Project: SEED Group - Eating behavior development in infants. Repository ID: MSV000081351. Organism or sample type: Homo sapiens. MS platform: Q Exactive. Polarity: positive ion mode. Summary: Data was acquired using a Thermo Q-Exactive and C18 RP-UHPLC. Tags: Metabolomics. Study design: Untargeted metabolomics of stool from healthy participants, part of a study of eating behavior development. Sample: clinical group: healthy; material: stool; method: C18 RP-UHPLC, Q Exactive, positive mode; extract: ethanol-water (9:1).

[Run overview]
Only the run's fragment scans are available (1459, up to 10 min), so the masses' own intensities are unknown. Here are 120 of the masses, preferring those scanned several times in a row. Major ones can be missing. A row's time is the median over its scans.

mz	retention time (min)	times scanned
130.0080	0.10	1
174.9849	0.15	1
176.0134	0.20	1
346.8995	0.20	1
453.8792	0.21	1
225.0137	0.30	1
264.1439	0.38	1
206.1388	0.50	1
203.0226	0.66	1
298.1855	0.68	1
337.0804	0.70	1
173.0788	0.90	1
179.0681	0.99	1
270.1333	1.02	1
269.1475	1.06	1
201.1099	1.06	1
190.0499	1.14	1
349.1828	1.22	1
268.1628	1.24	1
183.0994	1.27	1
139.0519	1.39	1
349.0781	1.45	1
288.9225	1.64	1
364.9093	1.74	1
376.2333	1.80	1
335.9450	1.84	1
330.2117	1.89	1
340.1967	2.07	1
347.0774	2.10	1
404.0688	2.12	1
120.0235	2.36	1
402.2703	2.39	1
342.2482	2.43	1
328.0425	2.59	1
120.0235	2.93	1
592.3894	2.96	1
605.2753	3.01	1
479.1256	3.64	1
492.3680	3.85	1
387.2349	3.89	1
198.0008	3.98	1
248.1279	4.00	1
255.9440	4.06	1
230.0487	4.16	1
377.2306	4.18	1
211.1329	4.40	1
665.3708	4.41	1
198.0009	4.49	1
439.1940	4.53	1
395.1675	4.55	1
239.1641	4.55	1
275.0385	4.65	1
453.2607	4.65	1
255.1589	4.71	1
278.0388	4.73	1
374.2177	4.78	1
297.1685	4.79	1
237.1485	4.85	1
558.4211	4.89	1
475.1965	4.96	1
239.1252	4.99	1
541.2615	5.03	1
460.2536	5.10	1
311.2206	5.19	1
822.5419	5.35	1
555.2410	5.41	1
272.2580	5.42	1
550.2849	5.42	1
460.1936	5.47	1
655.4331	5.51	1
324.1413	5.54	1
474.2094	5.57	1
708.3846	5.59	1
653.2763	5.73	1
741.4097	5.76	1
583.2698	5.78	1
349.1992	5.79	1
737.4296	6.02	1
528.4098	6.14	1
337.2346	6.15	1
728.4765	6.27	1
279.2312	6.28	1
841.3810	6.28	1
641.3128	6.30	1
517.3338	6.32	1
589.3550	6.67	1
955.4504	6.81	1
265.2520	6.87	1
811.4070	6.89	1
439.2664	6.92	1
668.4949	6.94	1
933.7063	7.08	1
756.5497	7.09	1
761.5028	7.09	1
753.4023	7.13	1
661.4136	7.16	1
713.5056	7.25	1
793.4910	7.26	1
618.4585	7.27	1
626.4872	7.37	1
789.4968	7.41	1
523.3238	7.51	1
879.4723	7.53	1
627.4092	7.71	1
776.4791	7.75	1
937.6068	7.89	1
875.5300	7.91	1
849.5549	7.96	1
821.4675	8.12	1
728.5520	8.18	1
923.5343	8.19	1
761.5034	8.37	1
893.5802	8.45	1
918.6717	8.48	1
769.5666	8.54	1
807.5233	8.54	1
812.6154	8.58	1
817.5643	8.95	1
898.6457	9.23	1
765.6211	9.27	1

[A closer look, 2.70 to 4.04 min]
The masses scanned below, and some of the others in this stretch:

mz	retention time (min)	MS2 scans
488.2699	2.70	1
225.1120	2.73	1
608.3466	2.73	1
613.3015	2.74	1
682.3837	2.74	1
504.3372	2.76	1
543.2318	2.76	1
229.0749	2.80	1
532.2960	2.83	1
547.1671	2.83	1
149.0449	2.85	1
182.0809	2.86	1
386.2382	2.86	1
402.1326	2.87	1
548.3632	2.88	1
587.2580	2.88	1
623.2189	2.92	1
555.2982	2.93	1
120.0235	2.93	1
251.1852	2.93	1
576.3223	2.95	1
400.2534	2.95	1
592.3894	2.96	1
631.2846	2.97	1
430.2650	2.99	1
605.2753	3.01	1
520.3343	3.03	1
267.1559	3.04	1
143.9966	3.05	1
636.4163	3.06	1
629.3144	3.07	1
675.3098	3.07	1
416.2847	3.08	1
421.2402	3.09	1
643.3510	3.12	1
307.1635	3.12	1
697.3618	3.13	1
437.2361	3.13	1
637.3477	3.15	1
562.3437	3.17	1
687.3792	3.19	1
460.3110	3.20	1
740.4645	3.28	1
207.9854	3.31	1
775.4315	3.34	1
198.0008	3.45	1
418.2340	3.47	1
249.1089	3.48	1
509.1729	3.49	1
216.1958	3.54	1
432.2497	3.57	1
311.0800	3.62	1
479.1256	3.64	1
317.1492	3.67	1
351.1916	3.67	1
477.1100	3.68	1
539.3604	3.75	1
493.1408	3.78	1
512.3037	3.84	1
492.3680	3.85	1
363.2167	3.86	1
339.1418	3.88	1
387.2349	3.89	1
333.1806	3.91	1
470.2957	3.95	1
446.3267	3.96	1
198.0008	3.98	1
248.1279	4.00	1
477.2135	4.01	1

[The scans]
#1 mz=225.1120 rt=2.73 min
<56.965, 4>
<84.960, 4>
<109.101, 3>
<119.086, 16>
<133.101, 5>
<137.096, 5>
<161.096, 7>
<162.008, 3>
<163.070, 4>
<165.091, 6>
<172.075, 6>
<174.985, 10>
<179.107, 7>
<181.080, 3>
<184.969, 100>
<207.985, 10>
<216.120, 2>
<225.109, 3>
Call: Likely formula C12H16O4 ([M+H]+, ion C12H17O4+). Some main peaks are unassigned, so the spectrum may be mixed.

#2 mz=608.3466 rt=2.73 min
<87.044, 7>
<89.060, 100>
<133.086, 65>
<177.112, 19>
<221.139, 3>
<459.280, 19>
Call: Likely formula C25H50O15 ([M+NH4]+, ion C25H54NO15+). Likely class: Organooxygen compounds.
Assigned peaks: 87.044: C4H7O2+; 89.060: C4H9O2+; 177.112: C8H17O4+; 459.280: C20H43O11+ loss of C5H11NO4
Chance of each structure for C25H50O15 [M+NH4]+: OCCOCCOCCOCCOCCOCCOCCOCCOCCOCCOC1OCC(O)C(O)C1O (in silico) 0.13; OCCOCCOCCOCCOCCOCCOCCOCCOCCOCCOC1OC(CO)C(O)C1O (in silico) 0.06; O=C(O)OCCOCCOCCOCCOCCOCCOCCOCCOCCOCCOCCOCCO 0.04; something else 0.77

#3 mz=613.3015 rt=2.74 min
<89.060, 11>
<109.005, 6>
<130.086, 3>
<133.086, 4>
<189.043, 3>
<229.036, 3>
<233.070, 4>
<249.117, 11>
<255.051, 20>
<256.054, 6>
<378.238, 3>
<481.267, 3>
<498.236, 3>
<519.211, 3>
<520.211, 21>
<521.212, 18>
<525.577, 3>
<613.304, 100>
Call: Comes out with scan 2, and together they fit one molecule, C25H50O15, as [M+NH4]+ there and [M+Na]+ here. From this scan alone: Ion formula probably C35H41N4O6+. This scan alone may not settle the call.
Assigned peaks: 130.086: C6H12NO2+; 233.070: C12H11NO4+•; 255.051: C12H7N4O3+; 378.238: C20H32N3O4+; 481.267: C28H37N2O5+ loss of C7H4N2O; 498.236: C30H32N3O4+ loss of C5H9NO2; 520.211: C33H30NO5+; 613.304: C35H41N4O6+ (precursor)

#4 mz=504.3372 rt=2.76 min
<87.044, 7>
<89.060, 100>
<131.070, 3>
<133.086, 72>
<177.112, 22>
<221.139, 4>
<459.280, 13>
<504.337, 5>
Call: [M+NH4]+ of C22H46O11; best candidate, uncertain: CCOCCOCCOCCOCCOCCOCCOCCOCCOCCOCCO.
Assigned peaks: 87.044: C4H7O2+; 89.060: C4H9O2+; 177.112: C8H17O4+; 221.139: C10H21O5+; 459.280: C20H43O11+ loss of C2H7N; 504.337: C22H50NO11+ (precursor)
Chance of each structure for C22H46O11 [M+NH4]+: CCOCCOCCOCCOCCOCCOCCOCCOCCOCCOCCO 0.64; OCCOCCOCCOCCOCCCCOCCOCCOCCOCCOCCO 0.03; something else 0.33

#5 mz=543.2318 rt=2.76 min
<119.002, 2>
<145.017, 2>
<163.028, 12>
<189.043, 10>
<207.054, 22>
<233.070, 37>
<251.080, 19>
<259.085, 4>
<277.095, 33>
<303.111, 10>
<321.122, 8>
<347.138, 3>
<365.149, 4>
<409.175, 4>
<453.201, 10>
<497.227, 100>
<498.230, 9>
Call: Ion formula probably C26H36N2NaO9+. Another ion of the same compound would help confirm this.
Assigned peaks: 207.054: C11H8N2NaO+; 251.080: C13H12N2NaO2+; 277.095: C15H14N2NaO2+; 303.111: C17H16N2NaO2+; 321.122: C17H18N2NaO3+; 497.227: C25H34N2NaO7+ loss of CH2O2

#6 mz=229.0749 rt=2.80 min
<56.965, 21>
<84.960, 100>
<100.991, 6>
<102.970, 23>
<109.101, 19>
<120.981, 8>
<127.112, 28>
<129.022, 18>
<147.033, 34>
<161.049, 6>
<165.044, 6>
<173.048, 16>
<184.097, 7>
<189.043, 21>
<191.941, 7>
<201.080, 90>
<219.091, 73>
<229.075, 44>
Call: Probably not a sample metabolite as such: calcium adduct ion, CaC9H17O4+.

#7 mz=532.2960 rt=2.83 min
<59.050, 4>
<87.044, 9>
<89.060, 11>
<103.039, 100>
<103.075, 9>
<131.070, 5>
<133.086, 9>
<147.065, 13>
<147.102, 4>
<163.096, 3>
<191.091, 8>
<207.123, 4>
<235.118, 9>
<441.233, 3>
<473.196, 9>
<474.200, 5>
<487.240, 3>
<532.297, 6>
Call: Likely formula C22H42O13 ([M+NH4]+, ion C22H46NO13+). Likely class: Carboxylic acids and derivatives.
Assigned peaks: 59.050: C3H7O+; 87.044: C4H7O2+; 89.060: C4H9O2+; 103.039: C4H7O3+; 103.075: C5H11O2+; 131.070: C6H11O3+; 147.065: C6H11O4+; 191.091: C8H15O5+; 235.118: C10H19O6+; 532.297: C22H46NO13+ (precursor)
Chance of each structure for C22H42O13 [M+NH4]+: COC(=O)CCOCCOCCOCCOCCOCCOCCOCCOCCOCC(=O)O 0.21; O=CCOCCOCCOCCOCCOCCOCCOCCOCCOCCOCC(=O)O 0.18; COC(=O)COCCOCCOCCOCCOCCOCCOCCOCCOCC(=O)OC 0.06; CC(=O)OCCOCCOCCOCCOCCOCCOCCOCCOCCOCC(=O)O 0.06; something else 0.49

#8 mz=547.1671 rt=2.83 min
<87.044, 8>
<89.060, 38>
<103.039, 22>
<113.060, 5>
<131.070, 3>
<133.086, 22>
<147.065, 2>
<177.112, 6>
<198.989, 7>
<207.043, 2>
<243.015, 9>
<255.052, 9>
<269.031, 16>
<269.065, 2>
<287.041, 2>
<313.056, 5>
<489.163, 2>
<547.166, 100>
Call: Low-mass fragments fit 103.039 C4H7O3+, 89.060 C4H9O2+, 87.044 C4H7O2+.

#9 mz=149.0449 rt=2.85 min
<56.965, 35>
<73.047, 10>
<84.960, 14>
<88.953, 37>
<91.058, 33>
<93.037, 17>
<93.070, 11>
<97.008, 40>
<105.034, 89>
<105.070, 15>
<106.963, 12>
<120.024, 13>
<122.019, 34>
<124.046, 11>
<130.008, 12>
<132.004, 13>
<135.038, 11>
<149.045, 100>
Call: Ion formula probably C5H9O5+. This spectrum alone may not be enough to confirm it. Some main peaks are unassigned, so the spectrum may be mixed.

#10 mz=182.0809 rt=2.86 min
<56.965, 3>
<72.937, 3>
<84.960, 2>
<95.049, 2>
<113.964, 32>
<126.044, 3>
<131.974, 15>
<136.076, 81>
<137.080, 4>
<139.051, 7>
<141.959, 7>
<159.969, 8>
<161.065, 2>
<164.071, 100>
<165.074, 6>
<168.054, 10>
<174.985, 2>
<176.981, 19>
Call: Likely formula C9H11NO3 ([M+H]+, ion C9H12NO3+).
Assigned peaks: 136.076: C8H10NO+ loss of CH2O2; 164.071: C9H10NO2+ loss of H2O

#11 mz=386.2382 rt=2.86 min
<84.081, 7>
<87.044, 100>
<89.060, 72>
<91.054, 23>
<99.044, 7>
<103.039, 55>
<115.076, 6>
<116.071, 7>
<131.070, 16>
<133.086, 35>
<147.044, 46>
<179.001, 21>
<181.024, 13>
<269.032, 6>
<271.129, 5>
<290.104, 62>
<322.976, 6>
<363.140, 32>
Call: Ion formula probably C16H36NO9+.
Assigned peaks: 84.081: C5H10N+; 87.044: C4H7O2+; 89.060: C4H9O2+; 91.054: C7H7+; 99.044: C5H7O2+; 103.039: C4H7O3+; 115.076: C6H11O2+; 116.071: C5H10NO2+; 131.070: C6H11O3+; 147.044: C9H7O2+

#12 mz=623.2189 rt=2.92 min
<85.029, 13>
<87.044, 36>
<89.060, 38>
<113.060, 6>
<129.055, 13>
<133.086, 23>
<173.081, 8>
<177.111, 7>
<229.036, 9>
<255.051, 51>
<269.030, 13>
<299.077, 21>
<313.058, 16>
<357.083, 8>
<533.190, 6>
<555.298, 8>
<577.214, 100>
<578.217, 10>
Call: Ion formula probably C26H39O17+.
Assigned peaks: 85.029: C4H5O2+; 87.044: C4H7O2+; 89.060: C4H9O2+; 113.060: C6H9O2+; 129.055: C6H9O3+; 173.081: C8H13O4+; 177.111: C8H17O4+; 255.051: C11H11O7+; 269.030: C11H9O8+; 299.077: C13H15O8+; 357.083: C15H17O10+; 577.214: C25H37O15+ loss of CH2O2

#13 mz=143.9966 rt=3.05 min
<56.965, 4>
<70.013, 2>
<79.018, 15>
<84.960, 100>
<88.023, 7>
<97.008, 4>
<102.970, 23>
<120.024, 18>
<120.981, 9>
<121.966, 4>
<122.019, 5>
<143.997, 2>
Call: Reads as inorganic or metal-containing ion.

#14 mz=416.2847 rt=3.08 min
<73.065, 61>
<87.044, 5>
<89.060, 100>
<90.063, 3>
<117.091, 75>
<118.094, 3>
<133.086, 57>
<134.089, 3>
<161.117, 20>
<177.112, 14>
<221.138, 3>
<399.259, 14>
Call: [M+NH4]+ of C18H38O9, probably 3,6,9,12,15,18,21,24-octaoxahexacosan-1-ol, CCOCCOCCOCCOCCOCCOCCOCCOCCO. Likely class: Organooxygen compounds.
Assigned peaks: 73.065: C4H9O+ (piece *CCOCC); 87.044: C4H7O2+; 89.060: C4H9O2+; 117.091: C6H13O2+ (piece *CCOCCOCC); 161.117: C8H17O3+ (piece *CCOCCOCCOCC); 177.112: C8H17O4+; 399.259: C18H39O9+ loss of NH3
Chance of each structure for C18H38O9 [M+NH4]+: 3,6,9,12,15,18,21,24-octaoxahexacosan-1-ol, CCOCCOCCOCCOCCOCCOCCOCCOCCO 0.74; something else 0.26

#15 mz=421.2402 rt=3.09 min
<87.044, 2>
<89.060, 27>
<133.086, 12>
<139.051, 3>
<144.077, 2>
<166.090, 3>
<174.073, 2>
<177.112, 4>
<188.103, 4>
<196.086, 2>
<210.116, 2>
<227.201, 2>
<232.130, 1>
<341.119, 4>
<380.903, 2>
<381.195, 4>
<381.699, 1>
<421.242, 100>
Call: Elutes with scan 14, and the two masses fit one molecule, C18H38O9, as [M+NH4]+ there and [M+Na]+ here. That would make the ion C18H38NaO9+.
Assigned peaks: 87.044: C4H7O2+; 89.060: C4H9O2+; 177.112: C8H17O4+; 227.201: C14H27O2+; 421.242: C18H38NaO9+ (precursor)

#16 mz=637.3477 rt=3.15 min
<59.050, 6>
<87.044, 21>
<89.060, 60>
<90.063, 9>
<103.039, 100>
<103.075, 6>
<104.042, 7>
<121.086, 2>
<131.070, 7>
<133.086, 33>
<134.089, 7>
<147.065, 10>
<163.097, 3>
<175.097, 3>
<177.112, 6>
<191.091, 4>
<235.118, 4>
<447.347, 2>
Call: Low-mass fragments fit 131.070 C6H11O3+, 103.039 C4H7O3+, 89.060 C4H9O2+, 87.044 C4H7O2+, 59.050 C3H7O+.

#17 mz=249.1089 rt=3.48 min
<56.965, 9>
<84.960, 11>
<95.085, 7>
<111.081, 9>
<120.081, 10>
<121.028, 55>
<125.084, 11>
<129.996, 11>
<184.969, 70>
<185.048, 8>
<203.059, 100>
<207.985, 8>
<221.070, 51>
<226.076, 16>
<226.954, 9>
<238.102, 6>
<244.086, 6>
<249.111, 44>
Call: Ion formula probably C12H18NaO4+. Another ion of the same compound would help confirm this. Some main peaks are unassigned, so the spectrum may be mixed.

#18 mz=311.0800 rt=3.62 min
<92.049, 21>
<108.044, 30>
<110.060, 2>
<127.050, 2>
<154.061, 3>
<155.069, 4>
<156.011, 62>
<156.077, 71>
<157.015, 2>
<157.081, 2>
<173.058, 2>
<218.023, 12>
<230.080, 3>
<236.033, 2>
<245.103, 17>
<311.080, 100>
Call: Putatively Sulfadimethoxine (C12H14N4O4S, [M+H]+): COc1cc(NS(=O)(=O)c2ccc(N)cc2)nc(OC)n1 The spectrum does not separate it from Sulfadoxine (COc1ncnc(NS(=O)(=O)c2ccc(N)cc2)c1OC).
Assigned peaks: 92.049: C6H6N+; 108.044: C6H6NO+; 110.060: C6H8NO+; 127.050: C5H7N2O2+ loss of C7H8N2O2S; 154.061: C6H8N3O2+ loss of C6H7NO2S; 156.011: C6H6NO2S+ loss of C6H9N3O2; 156.077: C6H10N3O2+ loss of C6H5NO2S; 218.023: C6H8N3O4S+ loss of C6H7N; 245.103: C12H13N4O2+ loss of H2O2S; 311.080: C12H15N4O4S+ (precursor)

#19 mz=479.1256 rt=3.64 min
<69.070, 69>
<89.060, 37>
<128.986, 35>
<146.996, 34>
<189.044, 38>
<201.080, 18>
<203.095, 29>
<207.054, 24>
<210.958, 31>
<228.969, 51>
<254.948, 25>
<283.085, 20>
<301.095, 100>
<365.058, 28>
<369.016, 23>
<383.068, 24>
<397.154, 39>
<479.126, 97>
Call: Reads as metal adduct ion.

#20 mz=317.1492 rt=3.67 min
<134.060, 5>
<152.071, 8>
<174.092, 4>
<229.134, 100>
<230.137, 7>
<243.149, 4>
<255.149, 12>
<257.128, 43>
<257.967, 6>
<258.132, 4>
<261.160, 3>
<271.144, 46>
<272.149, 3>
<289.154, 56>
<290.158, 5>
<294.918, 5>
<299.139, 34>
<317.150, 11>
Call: Likely formula C17H20N2O4 ([M+H]+, ion C17H21N2O4+). Likely class: Tetrapyrroles and derivatives.
Assigned peaks: 134.060: C8H8NO+ loss of C9H13NO3; 152.071: C8H10NO2+ loss of C9H11NO2; 174.092: C11H12NO+ loss of C6H9NO3; 229.134: C14H17N2O+ loss of C3H4O3; 243.149: C15H19N2O+ loss of C2H2O3; 255.149: C16H19N2O+ loss of CH2O3; 257.128: C15H17N2O2+ loss of C2H4O2; 271.144: C16H19N2O2+ loss of CH2O2; 289.154: C16H21N2O3+ loss of CO; 299.139: C17H19N2O3+ loss of H2O; 317.150: C17H21N2O4+ (precursor)
Chance of each structure for C17H20N2O4 [M+H]+: CCC1=C(C)C(=O)NC1=Cc1[nH]c(C=O)c(CCC(=O)O)c1C (in silico) 0.11; CCC1=C(C)C(=Cc2[nH]c(C=O)c(CCC(=O)O)c2C)NC1=O (in silico) 0.05; something else 0.84

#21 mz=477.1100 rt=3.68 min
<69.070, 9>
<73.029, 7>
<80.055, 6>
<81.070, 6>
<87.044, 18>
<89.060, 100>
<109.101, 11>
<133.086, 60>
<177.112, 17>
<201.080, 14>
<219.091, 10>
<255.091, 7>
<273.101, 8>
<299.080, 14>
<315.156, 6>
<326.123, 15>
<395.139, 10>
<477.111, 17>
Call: Low-mass fragments fit 109.101 C8H13+, 89.060 C4H9O2+, 87.044 C4H7O2+, 81.070 C6H9+, 73.029 C3H5O2+, 69.070 C5H9+.

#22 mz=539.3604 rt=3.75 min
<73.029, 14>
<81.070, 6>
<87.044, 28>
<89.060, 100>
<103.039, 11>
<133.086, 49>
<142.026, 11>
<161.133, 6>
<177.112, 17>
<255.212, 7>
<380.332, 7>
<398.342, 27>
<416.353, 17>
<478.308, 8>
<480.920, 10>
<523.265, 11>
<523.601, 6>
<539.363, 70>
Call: Precursor loses C2H8NO4P to 398.342. Low-mass fragments fit 161.133 C12H17+, 103.039 C4H7O3+, 89.060 C4H9O2+, 87.044 C4H7O2+, 81.070 C6H9+, 73.029 C3H5O2+.

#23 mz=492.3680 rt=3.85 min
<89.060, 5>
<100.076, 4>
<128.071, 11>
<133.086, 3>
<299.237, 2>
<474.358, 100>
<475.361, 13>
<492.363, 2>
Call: Likely formula C29H49NO5 ([M+H]+, ion C29H50NO5+). Likely class: Steroids and steroid derivatives.
Assigned peaks: 128.071: C6H10NO2+; 474.358: C29H48NO4+ loss of H2O; 492.363: C29H50NO5+ (precursor)

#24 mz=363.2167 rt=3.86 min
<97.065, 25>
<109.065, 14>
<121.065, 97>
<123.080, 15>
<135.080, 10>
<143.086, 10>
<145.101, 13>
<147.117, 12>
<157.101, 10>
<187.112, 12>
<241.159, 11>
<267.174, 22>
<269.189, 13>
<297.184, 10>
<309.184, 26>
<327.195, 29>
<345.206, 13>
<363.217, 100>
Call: Level 2: Hydrocortisone | C21H30O5 | [M+H]+ | CC12CCC(=O)C=C1CCC1C2C(O)CC2(C)C1CCC2(O)C(=O)CO Regioisomers cannot be ruled out by MS2. Compound class: Steroids and steroid derivatives.
Assigned peaks: 97.065: C6H9O+; 109.065: C7H9O+; 121.065: C8H9O+; 123.080: C8H11O+; 135.080: C9H11O+; 143.086: C11H11+; 145.101: C11H13+; 147.117: C11H15+; 157.101: C12H13+; 187.112: C13H15O+ loss of C8H16O4; 241.159: C17H21O+ loss of C4H10O4; 267.174: C19H23O+; 269.189: C19H25O+ loss of C2H6O4; 297.184: C20H25O2+; 309.184: C21H25O2+ loss of 3 H2O; 327.195: C21H27O3+ loss of 2 H2O; 345.206: C21H29O4+ loss of H2O; 363.217: C21H31O5+ (precursor)

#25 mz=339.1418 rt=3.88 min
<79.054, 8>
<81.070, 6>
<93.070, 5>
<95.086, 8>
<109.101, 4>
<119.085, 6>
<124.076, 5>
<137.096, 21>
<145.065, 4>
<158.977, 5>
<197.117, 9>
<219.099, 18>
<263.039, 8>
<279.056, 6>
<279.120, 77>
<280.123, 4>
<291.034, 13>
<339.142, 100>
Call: Likely formula C15H24O7 ([M+Na]+, ion C15H24NaO7+).
Assigned peaks: 79.054: C6H7+; 81.070: C6H9+; 93.070: C7H9+; 95.086: C7H11+; 109.101: C8H13+; 119.085: C9H11+; 137.096: C9H13O+; 145.065: C10H9O+; 197.117: C11H17O3+ loss of C4H7NaO4; 219.099: C11H16NaO3+ loss of C4H8O4; 279.120: C13H20NaO5+ loss of C2H4O2; 339.142: C15H24NaO7+ (precursor)
Chance of each structure for C15H24O7 [M+Na]+: CC(=O)OCC(OC(C)=O)C1(C)CCC(C(C)OC(C)=O)O1 0.09; CC(=O)OC(C)C1OC(OC(C)=O)C(OC(C)=O)C(C)C1C 0.08; CC(=O)OCC1CC(C)C(OC(C)=O)C(OC(C)=O)C(C)O1 0.07; CCC1OC(COC(C)=O)C(OC(C)=O)C(C)C1OC(C)=O 0.04; something else 0.72

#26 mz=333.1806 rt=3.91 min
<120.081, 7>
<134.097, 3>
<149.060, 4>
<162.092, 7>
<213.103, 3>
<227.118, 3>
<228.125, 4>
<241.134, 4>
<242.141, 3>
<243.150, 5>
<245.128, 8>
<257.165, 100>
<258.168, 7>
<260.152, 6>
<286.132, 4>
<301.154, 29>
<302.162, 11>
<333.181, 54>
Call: Likely formula C18H24N2O4 ([M+H]+, ion C18H25N2O4+).
Assigned peaks: 120.081: C8H10N+; 162.092: C10H12NO+ loss of C8H13NO3; 243.150: C15H19N2O+ loss of C3H6O3; 245.128: C14H17N2O2+ loss of C4H8O2; 257.165: C16H21N2O+ loss of C2H4O3; 301.154: C17H21N2O3+ loss of CH4O; 302.162: C17H22N2O3+•; 333.181: C18H25N2O4+ (precursor)

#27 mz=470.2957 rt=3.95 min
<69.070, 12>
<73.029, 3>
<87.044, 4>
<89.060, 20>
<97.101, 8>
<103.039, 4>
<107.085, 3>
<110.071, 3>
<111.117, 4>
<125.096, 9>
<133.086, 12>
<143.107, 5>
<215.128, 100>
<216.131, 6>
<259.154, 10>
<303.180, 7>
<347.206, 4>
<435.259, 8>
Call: Likely formula C21H40O10 ([M+NH4]+, ion C21H44NO10+).
Assigned peaks: 69.070: C5H9+; 89.060: C4H9O2+; 97.101: C7H13+; 103.039: C4H7O3+; 125.096: C8H13O+; 143.107: C8H15O2+; 215.128: C11H19O4+; 435.259: C21H39O9+ loss of H2O + NH3
Chance of each structure for C21H40O10 [M+NH4]+: O=C(O)CCCCCCCC(=O)OCCOCCOCCOCCOCCOCCO (in silico) 0.19; something else 0.81

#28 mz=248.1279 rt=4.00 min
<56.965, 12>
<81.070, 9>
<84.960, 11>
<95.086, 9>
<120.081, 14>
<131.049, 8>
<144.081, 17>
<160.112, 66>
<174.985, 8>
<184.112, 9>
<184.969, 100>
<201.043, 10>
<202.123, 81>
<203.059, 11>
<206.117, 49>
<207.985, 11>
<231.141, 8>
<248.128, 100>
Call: Likely formula C14H17NO3 ([M+H]+, ion C14H18NO3+). Likely class: Carboxylic acids and derivatives.
Assigned peaks: 81.070: C6H9+ loss of C8H9NO3; 95.086: C7H11+ loss of C7H7NO3; 120.081: C8H10N+ loss of C6H8O3; 131.049: C9H7O+ loss of C5H11NO2; 144.081: C10H10N+ loss of C4H8O3; 160.112: C11H14N+ loss of C3H4O3; 184.112: C13H14N+ loss of CH2O2 + H2O; 202.123: C13H16NO+ loss of CH2O2; 206.117: C12H16NO2+ loss of C2H2O; 248.128: C14H18NO3+ (precursor)

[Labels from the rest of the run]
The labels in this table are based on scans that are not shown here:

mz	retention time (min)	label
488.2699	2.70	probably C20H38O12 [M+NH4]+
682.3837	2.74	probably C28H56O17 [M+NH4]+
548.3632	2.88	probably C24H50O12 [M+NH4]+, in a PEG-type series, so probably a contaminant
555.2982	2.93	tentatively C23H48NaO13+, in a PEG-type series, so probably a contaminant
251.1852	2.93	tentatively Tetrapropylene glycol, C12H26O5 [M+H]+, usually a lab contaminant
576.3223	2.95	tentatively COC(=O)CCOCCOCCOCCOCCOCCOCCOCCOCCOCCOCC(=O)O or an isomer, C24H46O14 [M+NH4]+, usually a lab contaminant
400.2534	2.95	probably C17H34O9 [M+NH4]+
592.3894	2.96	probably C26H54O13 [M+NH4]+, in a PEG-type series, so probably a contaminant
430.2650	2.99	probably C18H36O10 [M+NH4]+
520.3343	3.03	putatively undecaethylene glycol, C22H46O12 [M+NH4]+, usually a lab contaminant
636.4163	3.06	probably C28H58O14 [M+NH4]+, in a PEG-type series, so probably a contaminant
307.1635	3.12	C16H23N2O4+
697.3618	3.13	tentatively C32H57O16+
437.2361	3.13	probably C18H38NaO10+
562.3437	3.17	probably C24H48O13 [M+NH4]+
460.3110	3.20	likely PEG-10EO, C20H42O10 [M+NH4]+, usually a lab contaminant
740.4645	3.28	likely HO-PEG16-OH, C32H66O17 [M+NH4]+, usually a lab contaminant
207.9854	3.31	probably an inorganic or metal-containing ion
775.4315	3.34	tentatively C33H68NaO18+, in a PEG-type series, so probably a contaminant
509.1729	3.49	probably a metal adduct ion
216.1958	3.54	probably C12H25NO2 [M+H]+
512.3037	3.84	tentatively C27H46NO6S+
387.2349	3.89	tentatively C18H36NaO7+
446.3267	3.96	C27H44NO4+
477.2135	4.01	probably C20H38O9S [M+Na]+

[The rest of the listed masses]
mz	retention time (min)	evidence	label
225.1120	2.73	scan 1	probably C12H16O4 [M+H]+ (the spectrum may be mixed)
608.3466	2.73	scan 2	probably C25H50O15 [M+NH4]+
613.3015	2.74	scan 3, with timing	tentatively C35H41N4O6+, though it may just be [M+Na]+ of the molecule that gives 608.3466 (C25H50O15)
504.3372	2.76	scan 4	tentatively CCOCCOCCOCCOCCOCCOCCOCCOCCOCCOCCO, C22H46O11 [M+NH4]+, usually a lab contaminant
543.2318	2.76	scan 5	tentatively C26H36N2NaO9+
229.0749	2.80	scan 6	probably a calcium adduct ion
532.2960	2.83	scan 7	probably C22H42O13 [M+NH4]+
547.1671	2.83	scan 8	unknown
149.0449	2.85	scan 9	tentatively C5H9O5+ (the spectrum may be mixed)
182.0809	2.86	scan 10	probably C9H11NO3 [M+H]+
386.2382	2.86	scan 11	tentatively C16H36NO9+
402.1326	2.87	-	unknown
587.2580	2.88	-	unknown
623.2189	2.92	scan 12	tentatively C26H39O17+
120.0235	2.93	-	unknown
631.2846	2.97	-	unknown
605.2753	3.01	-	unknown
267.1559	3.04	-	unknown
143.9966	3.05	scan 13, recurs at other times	probably an inorganic or metal-containing ion (perhaps background, or a peak's tail)
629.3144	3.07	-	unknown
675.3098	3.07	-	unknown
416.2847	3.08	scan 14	likely 3,6,9,12,15,18,21,24-octaoxahexacosan-1-ol, C18H38O9 [M+NH4]+, usually a lab contaminant
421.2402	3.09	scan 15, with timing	probably [M+Na]+ of the molecule that gives 416.2847 (likely 3,6,9,12,15,18,21,24-octaoxahexacosan-1-ol), usually a lab contaminant
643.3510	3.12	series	likely an ethoxylated polymer, one of a series 44.026 Da apart in neutral mass
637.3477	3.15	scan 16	unknown
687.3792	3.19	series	likely an ethoxylated polymer, one of a series 44.026 Da apart in neutral mass
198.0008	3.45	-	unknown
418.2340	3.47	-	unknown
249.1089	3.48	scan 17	tentatively C12H18NaO4+ (the spectrum may be mixed)
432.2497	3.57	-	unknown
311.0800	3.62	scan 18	putatively Sulfadimethoxine or an isomer, C12H14N4O4S [M+H]+, often an added standard
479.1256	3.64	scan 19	probably a metal adduct ion
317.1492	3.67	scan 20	probably C17H20N2O4 [M+H]+
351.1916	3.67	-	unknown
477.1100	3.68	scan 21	unknown
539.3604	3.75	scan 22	unknown
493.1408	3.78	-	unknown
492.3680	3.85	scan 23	probably C29H49NO5 [M+H]+
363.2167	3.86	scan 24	putatively Hydrocortisone, C21H30O5 [M+H]+
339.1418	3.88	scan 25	probably C15H24O7 [M+Na]+
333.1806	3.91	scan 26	probably C18H24N2O4 [M+H]+
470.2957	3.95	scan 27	probably C21H40O10 [M+NH4]+
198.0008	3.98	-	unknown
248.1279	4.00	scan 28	probably C14H17NO3 [M+H]+

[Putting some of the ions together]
- At 3.08 min, 2 masses probably come from one molecule, likely 3,6,9,12,15,18,21,24-octaoxahexacosan-1-ol (C18H38O9), usually a lab contaminant: 416.2847 [M+NH4]+ and 421.2402 [M+Na]+.